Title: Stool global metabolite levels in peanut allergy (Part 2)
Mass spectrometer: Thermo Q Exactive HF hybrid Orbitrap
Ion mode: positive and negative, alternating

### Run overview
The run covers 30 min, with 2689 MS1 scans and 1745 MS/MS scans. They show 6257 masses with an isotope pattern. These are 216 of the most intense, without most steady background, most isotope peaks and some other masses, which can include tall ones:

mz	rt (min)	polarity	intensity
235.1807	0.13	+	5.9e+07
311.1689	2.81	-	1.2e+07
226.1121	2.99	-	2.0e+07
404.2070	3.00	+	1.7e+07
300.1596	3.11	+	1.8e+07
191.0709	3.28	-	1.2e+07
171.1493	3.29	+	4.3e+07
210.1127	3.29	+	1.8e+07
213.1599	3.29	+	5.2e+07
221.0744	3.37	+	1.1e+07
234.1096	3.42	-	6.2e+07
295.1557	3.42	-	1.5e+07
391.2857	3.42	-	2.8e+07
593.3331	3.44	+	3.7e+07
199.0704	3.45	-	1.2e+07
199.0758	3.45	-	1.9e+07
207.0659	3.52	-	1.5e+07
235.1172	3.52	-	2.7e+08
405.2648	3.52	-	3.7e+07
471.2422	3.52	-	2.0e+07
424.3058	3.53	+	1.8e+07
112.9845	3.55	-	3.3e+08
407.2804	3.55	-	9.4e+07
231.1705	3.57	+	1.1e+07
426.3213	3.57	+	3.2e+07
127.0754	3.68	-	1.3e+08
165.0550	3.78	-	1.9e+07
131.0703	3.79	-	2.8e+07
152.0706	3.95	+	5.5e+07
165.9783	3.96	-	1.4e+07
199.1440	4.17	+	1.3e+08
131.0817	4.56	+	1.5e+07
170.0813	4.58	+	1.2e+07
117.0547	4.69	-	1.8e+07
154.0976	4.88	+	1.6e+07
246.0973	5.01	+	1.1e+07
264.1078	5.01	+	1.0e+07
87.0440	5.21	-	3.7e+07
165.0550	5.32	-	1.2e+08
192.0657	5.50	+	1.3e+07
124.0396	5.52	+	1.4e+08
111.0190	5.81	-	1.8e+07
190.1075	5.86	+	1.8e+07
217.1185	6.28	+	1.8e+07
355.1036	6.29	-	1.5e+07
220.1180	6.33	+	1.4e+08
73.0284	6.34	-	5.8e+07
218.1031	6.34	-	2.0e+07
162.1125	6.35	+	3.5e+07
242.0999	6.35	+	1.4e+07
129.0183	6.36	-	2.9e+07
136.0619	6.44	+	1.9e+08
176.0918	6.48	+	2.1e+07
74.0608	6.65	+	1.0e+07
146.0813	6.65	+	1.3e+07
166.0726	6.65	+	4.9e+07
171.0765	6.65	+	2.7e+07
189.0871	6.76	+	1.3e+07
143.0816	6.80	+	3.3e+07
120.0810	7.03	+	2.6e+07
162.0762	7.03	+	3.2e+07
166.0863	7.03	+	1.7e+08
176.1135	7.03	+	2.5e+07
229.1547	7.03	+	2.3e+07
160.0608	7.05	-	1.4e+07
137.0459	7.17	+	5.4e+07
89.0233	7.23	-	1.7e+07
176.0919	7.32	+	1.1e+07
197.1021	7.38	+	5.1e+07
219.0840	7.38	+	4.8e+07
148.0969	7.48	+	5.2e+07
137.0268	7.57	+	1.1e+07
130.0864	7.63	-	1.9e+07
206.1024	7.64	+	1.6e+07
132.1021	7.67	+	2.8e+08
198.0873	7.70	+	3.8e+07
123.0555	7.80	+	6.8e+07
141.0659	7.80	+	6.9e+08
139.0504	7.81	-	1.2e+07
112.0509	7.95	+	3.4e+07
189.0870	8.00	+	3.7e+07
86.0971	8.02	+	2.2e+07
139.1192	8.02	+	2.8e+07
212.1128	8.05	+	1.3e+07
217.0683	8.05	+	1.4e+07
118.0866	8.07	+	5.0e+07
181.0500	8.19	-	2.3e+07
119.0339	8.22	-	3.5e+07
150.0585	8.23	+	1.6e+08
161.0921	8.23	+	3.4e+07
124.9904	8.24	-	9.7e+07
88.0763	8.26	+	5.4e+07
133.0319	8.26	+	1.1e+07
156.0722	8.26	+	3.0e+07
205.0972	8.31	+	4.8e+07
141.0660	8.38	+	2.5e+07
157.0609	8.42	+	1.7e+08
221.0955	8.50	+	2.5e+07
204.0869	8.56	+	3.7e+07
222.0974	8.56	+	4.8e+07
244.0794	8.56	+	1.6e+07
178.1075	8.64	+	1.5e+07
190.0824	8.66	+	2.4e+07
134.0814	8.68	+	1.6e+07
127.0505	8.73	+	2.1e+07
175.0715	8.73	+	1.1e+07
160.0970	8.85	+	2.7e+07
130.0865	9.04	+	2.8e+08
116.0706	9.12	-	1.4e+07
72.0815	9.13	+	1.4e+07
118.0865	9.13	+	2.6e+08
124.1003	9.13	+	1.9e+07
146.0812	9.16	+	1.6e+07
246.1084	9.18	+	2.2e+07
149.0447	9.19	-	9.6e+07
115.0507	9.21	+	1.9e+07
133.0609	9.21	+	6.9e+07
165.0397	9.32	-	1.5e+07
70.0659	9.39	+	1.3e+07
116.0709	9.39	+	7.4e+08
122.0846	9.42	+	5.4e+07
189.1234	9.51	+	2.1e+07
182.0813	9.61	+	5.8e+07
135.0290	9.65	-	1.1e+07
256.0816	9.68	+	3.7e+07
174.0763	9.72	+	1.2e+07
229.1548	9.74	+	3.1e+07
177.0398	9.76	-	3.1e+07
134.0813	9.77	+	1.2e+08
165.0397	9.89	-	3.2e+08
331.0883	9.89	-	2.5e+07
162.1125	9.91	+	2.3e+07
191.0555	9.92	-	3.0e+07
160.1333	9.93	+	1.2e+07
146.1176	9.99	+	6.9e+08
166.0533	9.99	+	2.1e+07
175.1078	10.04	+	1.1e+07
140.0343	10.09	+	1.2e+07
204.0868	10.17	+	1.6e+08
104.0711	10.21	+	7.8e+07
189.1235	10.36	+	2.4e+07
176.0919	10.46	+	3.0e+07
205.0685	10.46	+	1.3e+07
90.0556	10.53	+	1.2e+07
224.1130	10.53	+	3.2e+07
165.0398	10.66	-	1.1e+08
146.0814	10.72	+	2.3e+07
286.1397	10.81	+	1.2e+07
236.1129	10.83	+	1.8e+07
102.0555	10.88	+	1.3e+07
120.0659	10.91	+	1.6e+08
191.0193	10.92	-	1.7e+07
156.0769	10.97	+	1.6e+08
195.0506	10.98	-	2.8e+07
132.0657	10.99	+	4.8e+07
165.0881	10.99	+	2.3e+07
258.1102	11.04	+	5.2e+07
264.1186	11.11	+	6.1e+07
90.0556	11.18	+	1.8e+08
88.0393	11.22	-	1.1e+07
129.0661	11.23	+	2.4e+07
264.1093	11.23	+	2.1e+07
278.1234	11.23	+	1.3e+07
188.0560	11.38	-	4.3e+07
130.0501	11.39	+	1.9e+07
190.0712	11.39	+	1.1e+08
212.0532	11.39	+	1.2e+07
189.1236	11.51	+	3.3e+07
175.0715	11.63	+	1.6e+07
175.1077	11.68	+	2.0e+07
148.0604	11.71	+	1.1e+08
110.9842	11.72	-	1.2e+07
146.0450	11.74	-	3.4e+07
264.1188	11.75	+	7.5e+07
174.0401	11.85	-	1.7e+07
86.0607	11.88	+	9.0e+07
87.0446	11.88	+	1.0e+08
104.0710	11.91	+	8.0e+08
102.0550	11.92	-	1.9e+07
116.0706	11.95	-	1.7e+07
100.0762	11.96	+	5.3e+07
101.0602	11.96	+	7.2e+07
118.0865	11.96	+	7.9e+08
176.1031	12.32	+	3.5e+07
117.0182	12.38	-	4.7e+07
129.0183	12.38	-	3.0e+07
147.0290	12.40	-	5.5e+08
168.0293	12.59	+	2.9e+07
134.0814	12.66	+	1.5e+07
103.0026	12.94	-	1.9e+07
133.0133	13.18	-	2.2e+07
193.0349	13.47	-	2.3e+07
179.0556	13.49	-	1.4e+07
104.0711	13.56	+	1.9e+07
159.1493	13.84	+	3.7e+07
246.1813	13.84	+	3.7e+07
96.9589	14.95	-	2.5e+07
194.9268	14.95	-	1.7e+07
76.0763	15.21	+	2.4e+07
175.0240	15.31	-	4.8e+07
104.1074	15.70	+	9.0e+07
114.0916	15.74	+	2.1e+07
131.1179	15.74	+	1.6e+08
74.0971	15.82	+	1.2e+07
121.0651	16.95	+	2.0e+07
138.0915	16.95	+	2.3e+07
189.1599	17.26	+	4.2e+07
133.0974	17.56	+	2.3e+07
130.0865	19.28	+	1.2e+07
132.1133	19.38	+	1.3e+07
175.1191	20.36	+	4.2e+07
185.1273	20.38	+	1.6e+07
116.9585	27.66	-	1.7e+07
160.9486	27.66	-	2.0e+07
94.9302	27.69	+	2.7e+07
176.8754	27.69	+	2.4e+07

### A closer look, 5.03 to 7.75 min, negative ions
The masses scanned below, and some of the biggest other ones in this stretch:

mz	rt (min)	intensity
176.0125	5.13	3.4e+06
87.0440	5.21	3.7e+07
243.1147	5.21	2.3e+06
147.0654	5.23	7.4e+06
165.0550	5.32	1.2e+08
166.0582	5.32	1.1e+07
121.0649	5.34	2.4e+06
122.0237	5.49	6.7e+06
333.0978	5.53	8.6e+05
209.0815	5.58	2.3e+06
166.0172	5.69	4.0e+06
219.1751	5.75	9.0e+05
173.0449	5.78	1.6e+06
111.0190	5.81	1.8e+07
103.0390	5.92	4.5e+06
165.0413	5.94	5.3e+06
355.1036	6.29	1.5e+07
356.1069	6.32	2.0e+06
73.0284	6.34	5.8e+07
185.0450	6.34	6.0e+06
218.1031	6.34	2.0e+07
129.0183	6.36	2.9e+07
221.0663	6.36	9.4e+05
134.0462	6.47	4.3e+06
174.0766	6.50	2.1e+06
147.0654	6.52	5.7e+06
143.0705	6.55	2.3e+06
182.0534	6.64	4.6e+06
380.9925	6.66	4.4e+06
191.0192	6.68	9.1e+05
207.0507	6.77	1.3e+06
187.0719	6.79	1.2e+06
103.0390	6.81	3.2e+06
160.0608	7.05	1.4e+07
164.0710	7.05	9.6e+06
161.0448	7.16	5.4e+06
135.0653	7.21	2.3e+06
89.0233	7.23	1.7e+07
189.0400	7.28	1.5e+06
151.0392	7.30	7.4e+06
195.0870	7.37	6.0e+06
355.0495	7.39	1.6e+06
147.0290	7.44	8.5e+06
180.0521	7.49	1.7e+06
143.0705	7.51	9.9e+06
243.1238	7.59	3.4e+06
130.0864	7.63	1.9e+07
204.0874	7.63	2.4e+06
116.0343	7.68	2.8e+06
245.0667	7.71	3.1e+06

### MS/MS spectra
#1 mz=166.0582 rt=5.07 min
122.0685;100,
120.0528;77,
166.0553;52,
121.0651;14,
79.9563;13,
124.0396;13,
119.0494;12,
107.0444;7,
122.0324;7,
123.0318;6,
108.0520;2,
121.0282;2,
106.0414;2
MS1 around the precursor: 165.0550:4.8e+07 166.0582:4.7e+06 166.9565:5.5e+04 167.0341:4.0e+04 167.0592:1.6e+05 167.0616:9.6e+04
Mass differences fit CO2 to 122.0685, CH2O2 to 120.0528. Formula: undetermined. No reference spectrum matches.

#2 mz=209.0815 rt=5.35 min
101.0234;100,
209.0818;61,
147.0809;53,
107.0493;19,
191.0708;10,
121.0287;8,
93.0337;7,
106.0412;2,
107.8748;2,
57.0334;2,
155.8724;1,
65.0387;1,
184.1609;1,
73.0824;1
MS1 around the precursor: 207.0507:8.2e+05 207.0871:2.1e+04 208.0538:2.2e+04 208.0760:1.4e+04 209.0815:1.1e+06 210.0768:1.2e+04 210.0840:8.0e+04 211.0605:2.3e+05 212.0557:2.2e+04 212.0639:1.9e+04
Ion formula probably C11H13O4-. May be an in-source fragment.

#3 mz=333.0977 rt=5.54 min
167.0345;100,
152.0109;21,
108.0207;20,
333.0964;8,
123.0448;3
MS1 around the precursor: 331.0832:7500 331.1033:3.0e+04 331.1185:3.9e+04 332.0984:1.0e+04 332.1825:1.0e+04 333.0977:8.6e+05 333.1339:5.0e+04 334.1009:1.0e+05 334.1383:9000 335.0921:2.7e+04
Ion C17H17O7-, likely [M-H]- of C17H18O7; structure open. (p = 0.95).
Peaks: 333.0964 precursor | 167.0345 C8H7O4- | 152.0109 C7H4O4-•

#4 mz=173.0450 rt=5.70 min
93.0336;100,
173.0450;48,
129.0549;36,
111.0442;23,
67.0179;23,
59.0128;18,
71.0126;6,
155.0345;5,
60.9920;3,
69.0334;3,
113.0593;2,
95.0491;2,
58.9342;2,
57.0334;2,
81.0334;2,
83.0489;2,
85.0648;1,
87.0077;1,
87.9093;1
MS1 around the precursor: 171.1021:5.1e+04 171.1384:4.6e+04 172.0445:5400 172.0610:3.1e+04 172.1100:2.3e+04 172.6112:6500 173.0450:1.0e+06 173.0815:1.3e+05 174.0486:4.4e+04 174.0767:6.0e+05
Ion formula probably C7H9O5-. This spectrum alone may not be enough to confirm it.

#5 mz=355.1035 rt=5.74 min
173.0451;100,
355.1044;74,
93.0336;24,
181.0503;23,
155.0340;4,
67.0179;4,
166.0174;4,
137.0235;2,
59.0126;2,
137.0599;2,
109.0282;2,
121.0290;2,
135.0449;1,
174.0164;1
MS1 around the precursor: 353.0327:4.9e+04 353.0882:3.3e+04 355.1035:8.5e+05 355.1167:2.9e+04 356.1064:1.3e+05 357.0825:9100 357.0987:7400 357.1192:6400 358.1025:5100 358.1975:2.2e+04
The ion is C16H19O9-. (p = 1.00).
Peaks: 355.1044 precursor | 181.0503 C9H9O4- | 173.0451 C7H9O5-

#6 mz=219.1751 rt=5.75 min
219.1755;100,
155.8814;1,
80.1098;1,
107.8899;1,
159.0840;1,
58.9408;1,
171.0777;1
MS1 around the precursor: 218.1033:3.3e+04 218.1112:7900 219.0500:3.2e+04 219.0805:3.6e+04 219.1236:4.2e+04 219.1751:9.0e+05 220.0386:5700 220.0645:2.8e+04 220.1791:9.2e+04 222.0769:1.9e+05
Ion formula probably C15H23O-. This scan alone may not settle the call.

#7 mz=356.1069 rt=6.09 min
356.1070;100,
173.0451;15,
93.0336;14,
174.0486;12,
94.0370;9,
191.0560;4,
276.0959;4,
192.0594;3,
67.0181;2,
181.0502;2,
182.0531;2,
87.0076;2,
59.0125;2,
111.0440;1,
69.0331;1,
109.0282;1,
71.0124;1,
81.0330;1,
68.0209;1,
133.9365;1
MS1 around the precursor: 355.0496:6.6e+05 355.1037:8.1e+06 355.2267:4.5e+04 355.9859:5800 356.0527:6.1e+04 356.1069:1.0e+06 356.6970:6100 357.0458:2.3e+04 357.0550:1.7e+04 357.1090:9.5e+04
Formula candidates: C15H19FN3O4S-, score 0.47. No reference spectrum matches.

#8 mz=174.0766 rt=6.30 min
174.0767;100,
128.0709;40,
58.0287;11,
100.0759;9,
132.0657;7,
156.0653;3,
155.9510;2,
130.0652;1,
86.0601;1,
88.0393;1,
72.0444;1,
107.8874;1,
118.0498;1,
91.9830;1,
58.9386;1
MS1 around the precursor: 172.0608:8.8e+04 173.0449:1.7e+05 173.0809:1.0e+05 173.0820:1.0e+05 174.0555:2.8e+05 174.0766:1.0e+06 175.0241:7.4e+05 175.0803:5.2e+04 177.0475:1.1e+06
Mass differences fit C2H2O to 132.0657, CH2O2 to 128.0709, C2H2O3 to 100.0759. Formula: undetermined. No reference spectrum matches.

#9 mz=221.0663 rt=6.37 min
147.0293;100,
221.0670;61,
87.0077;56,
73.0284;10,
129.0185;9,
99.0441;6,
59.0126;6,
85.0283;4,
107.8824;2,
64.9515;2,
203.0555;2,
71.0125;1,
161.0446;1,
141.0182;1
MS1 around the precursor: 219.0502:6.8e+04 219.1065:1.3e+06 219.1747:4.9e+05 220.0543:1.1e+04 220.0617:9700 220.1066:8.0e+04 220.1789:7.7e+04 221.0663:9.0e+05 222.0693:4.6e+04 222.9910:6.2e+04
The ion is C8H13O7-. (p = 0.98).
Peaks: 221.0670 precursor | 147.0293 C5H7O5-

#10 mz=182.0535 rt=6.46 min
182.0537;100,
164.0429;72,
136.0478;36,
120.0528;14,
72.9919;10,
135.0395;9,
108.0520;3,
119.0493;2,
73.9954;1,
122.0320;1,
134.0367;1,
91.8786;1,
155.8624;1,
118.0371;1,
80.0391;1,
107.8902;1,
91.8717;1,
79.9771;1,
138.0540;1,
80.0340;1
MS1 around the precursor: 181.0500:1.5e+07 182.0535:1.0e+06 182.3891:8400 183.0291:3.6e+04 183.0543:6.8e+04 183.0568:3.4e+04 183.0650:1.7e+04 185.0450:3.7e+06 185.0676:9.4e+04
Mass differences fit H2O to 164.0429, CH2O2 to 136.0478. Formula: undetermined. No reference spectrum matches.

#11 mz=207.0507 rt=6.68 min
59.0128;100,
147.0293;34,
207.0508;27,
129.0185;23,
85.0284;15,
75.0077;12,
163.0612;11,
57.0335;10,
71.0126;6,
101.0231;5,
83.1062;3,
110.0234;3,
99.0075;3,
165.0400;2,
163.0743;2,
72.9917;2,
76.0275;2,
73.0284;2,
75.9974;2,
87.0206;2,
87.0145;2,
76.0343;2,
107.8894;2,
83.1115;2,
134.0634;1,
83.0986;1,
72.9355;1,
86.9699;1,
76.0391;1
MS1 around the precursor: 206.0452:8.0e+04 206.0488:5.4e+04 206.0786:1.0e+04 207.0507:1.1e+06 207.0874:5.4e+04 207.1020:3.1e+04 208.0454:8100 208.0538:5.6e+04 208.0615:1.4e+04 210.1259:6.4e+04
The ion is C7H11O7-. Another ion of the same compound would help confirm this.

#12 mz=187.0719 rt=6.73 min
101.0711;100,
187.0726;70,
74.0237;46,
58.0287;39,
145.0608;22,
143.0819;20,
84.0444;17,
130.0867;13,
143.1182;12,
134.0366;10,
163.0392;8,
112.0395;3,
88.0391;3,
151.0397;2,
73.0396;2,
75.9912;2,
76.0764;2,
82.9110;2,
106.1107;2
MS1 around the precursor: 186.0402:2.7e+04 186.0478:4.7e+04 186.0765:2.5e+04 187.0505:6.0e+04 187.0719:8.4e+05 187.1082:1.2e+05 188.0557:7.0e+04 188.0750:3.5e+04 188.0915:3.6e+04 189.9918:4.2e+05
Mass differences fit C2H2O to 145.0608, CO2 to 143.0819, C3H2O3 to 101.0711, C5H7NO3 to 58.0287. Formula: undetermined. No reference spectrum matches.

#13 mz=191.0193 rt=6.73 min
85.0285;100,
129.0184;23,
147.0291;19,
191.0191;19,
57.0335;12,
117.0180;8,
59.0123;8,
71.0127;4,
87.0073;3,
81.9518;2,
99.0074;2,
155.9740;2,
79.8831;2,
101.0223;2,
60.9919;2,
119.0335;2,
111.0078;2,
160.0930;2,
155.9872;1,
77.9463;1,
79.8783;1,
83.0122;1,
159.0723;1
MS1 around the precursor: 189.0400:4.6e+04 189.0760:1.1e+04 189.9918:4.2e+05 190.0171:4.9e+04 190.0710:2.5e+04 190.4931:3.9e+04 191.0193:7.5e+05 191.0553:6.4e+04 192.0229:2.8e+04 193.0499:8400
Ion formula probably C6H7O7-. This spectrum alone may not be enough to confirm it.

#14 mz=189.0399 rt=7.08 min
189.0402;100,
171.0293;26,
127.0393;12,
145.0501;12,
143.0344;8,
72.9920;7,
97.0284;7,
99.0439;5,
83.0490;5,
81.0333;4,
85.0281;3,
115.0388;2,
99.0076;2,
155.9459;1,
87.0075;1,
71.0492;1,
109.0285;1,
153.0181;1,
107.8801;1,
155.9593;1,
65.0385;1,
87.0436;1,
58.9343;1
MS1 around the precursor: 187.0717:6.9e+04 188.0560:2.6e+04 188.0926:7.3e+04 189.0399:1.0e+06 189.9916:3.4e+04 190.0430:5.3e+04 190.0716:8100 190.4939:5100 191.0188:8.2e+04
Mass differences fit H2O to 171.0293, CO2 to 145.0501, CH2O2 to 143.0344. Formula: undetermined. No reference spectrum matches.

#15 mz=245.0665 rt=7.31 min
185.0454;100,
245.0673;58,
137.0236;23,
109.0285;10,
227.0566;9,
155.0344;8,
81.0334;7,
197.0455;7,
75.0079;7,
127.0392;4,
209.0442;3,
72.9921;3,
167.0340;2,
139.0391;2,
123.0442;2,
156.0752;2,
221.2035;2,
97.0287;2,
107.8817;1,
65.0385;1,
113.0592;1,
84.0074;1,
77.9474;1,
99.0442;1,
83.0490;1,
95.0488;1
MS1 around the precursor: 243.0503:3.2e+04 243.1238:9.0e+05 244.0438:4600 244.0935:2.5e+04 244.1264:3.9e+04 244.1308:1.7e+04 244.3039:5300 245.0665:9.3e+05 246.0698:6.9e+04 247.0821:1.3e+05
Mass differences fit C2H4O2 to 185.0454. Formula candidates: C10H13O7-, score 0.93. If right, neutral C10H14O7, [M-H]-. Under C10H13O7-: assigned product ions: 227.0566 C10H11O6-, 197.0455 C9H9O5-, 185.0454 C8H9O5-, 155.0344 C7H7O4-, 137.0236 C7H5O3-, 127.0392 C6H7O3-, 75.0079 C2H3O3-. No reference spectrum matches.

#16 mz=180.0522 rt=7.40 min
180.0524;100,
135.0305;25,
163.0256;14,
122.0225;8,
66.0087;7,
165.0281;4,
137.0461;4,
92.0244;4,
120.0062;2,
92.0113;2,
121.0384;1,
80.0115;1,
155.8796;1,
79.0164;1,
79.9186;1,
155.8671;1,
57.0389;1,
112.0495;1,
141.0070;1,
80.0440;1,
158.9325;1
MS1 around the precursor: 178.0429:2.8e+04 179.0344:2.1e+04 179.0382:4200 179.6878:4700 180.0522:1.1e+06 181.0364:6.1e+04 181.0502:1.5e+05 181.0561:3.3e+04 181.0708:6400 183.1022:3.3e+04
Mass differences fit NH3 to 163.0256, HNCO to 137.0461, CH3NO to 135.0305. Formula candidates: C6H14NOS2-, score 0.28. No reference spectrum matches.

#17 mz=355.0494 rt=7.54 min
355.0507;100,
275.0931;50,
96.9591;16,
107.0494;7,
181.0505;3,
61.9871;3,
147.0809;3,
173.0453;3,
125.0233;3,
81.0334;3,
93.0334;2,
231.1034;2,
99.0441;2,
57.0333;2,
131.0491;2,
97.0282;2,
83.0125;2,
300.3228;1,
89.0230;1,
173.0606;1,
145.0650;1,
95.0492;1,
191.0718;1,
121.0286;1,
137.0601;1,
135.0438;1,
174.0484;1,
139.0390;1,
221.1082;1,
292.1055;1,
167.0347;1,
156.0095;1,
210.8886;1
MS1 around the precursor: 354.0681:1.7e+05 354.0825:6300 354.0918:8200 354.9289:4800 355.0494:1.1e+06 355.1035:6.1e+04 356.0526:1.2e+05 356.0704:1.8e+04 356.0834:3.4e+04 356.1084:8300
Ion formula probably C15H15O8S-. (p = 0.52).
Peaks: 355.0507 precursor | 275.0931 C15H15O5- | 231.1034 C14H15O3- | 181.0505 C9H9O4- | 173.0453 C7H9O5- | 147.0809 C10H11O- | 107.0494 C7H7O-

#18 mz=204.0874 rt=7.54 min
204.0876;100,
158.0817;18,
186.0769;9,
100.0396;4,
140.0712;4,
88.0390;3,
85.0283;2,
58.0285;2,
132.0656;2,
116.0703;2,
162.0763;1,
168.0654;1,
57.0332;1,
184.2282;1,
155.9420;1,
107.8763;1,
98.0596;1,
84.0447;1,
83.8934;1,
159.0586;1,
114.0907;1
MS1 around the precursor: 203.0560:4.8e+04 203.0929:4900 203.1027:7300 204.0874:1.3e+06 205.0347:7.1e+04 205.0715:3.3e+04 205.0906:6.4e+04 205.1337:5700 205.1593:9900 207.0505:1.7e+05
The ion is C8H14NO5-. This scan alone may not settle the call. (p = 0.98).
Peaks: 204.0876 precursor | 186.0769 C8H12NO4- | 158.0817 C7H12NO3- | 140.0712 C7H10NO2- | 100.0396 C4H6NO2-

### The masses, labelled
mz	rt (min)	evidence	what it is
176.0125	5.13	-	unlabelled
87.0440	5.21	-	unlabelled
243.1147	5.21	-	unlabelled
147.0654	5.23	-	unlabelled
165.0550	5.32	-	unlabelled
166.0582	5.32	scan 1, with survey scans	probably an isotope peak of 165.0550
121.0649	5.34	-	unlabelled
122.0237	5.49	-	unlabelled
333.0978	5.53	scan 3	probably C17H18O7 [M-H]-
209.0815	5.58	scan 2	tentatively C11H13O4-
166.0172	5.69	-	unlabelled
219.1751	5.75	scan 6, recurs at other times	tentatively C15H23O- (perhaps background, or a peak's tail)
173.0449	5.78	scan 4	tentatively C7H9O5-
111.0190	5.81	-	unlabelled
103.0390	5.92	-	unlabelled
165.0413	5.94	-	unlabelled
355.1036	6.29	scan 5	C16H19O9-
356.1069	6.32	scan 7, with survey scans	probably an isotope peak of 355.1036
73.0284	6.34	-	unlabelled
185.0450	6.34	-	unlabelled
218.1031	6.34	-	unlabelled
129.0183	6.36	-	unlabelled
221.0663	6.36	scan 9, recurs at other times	C8H13O7- (perhaps background, or a peak's tail)
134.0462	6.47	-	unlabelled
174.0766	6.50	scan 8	unlabelled
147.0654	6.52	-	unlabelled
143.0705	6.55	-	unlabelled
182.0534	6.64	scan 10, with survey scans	probably an isotope peak of 181.0501
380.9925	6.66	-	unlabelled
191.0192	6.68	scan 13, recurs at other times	tentatively C6H7O7- (perhaps background, or a peak's tail)
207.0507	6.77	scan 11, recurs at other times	probably C7H11O7- (perhaps background, or a peak's tail)
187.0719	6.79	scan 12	unlabelled
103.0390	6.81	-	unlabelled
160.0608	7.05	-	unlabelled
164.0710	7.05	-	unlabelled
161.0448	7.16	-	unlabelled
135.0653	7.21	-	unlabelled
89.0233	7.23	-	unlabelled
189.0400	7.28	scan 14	unlabelled
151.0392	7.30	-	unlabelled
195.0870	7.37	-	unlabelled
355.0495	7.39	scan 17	tentatively C15H15O8S-
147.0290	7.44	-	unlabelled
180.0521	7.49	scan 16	unlabelled
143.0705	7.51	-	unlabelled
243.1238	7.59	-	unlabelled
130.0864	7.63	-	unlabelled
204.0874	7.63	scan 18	probably C8H14NO5-
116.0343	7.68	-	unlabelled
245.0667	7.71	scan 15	unlabelled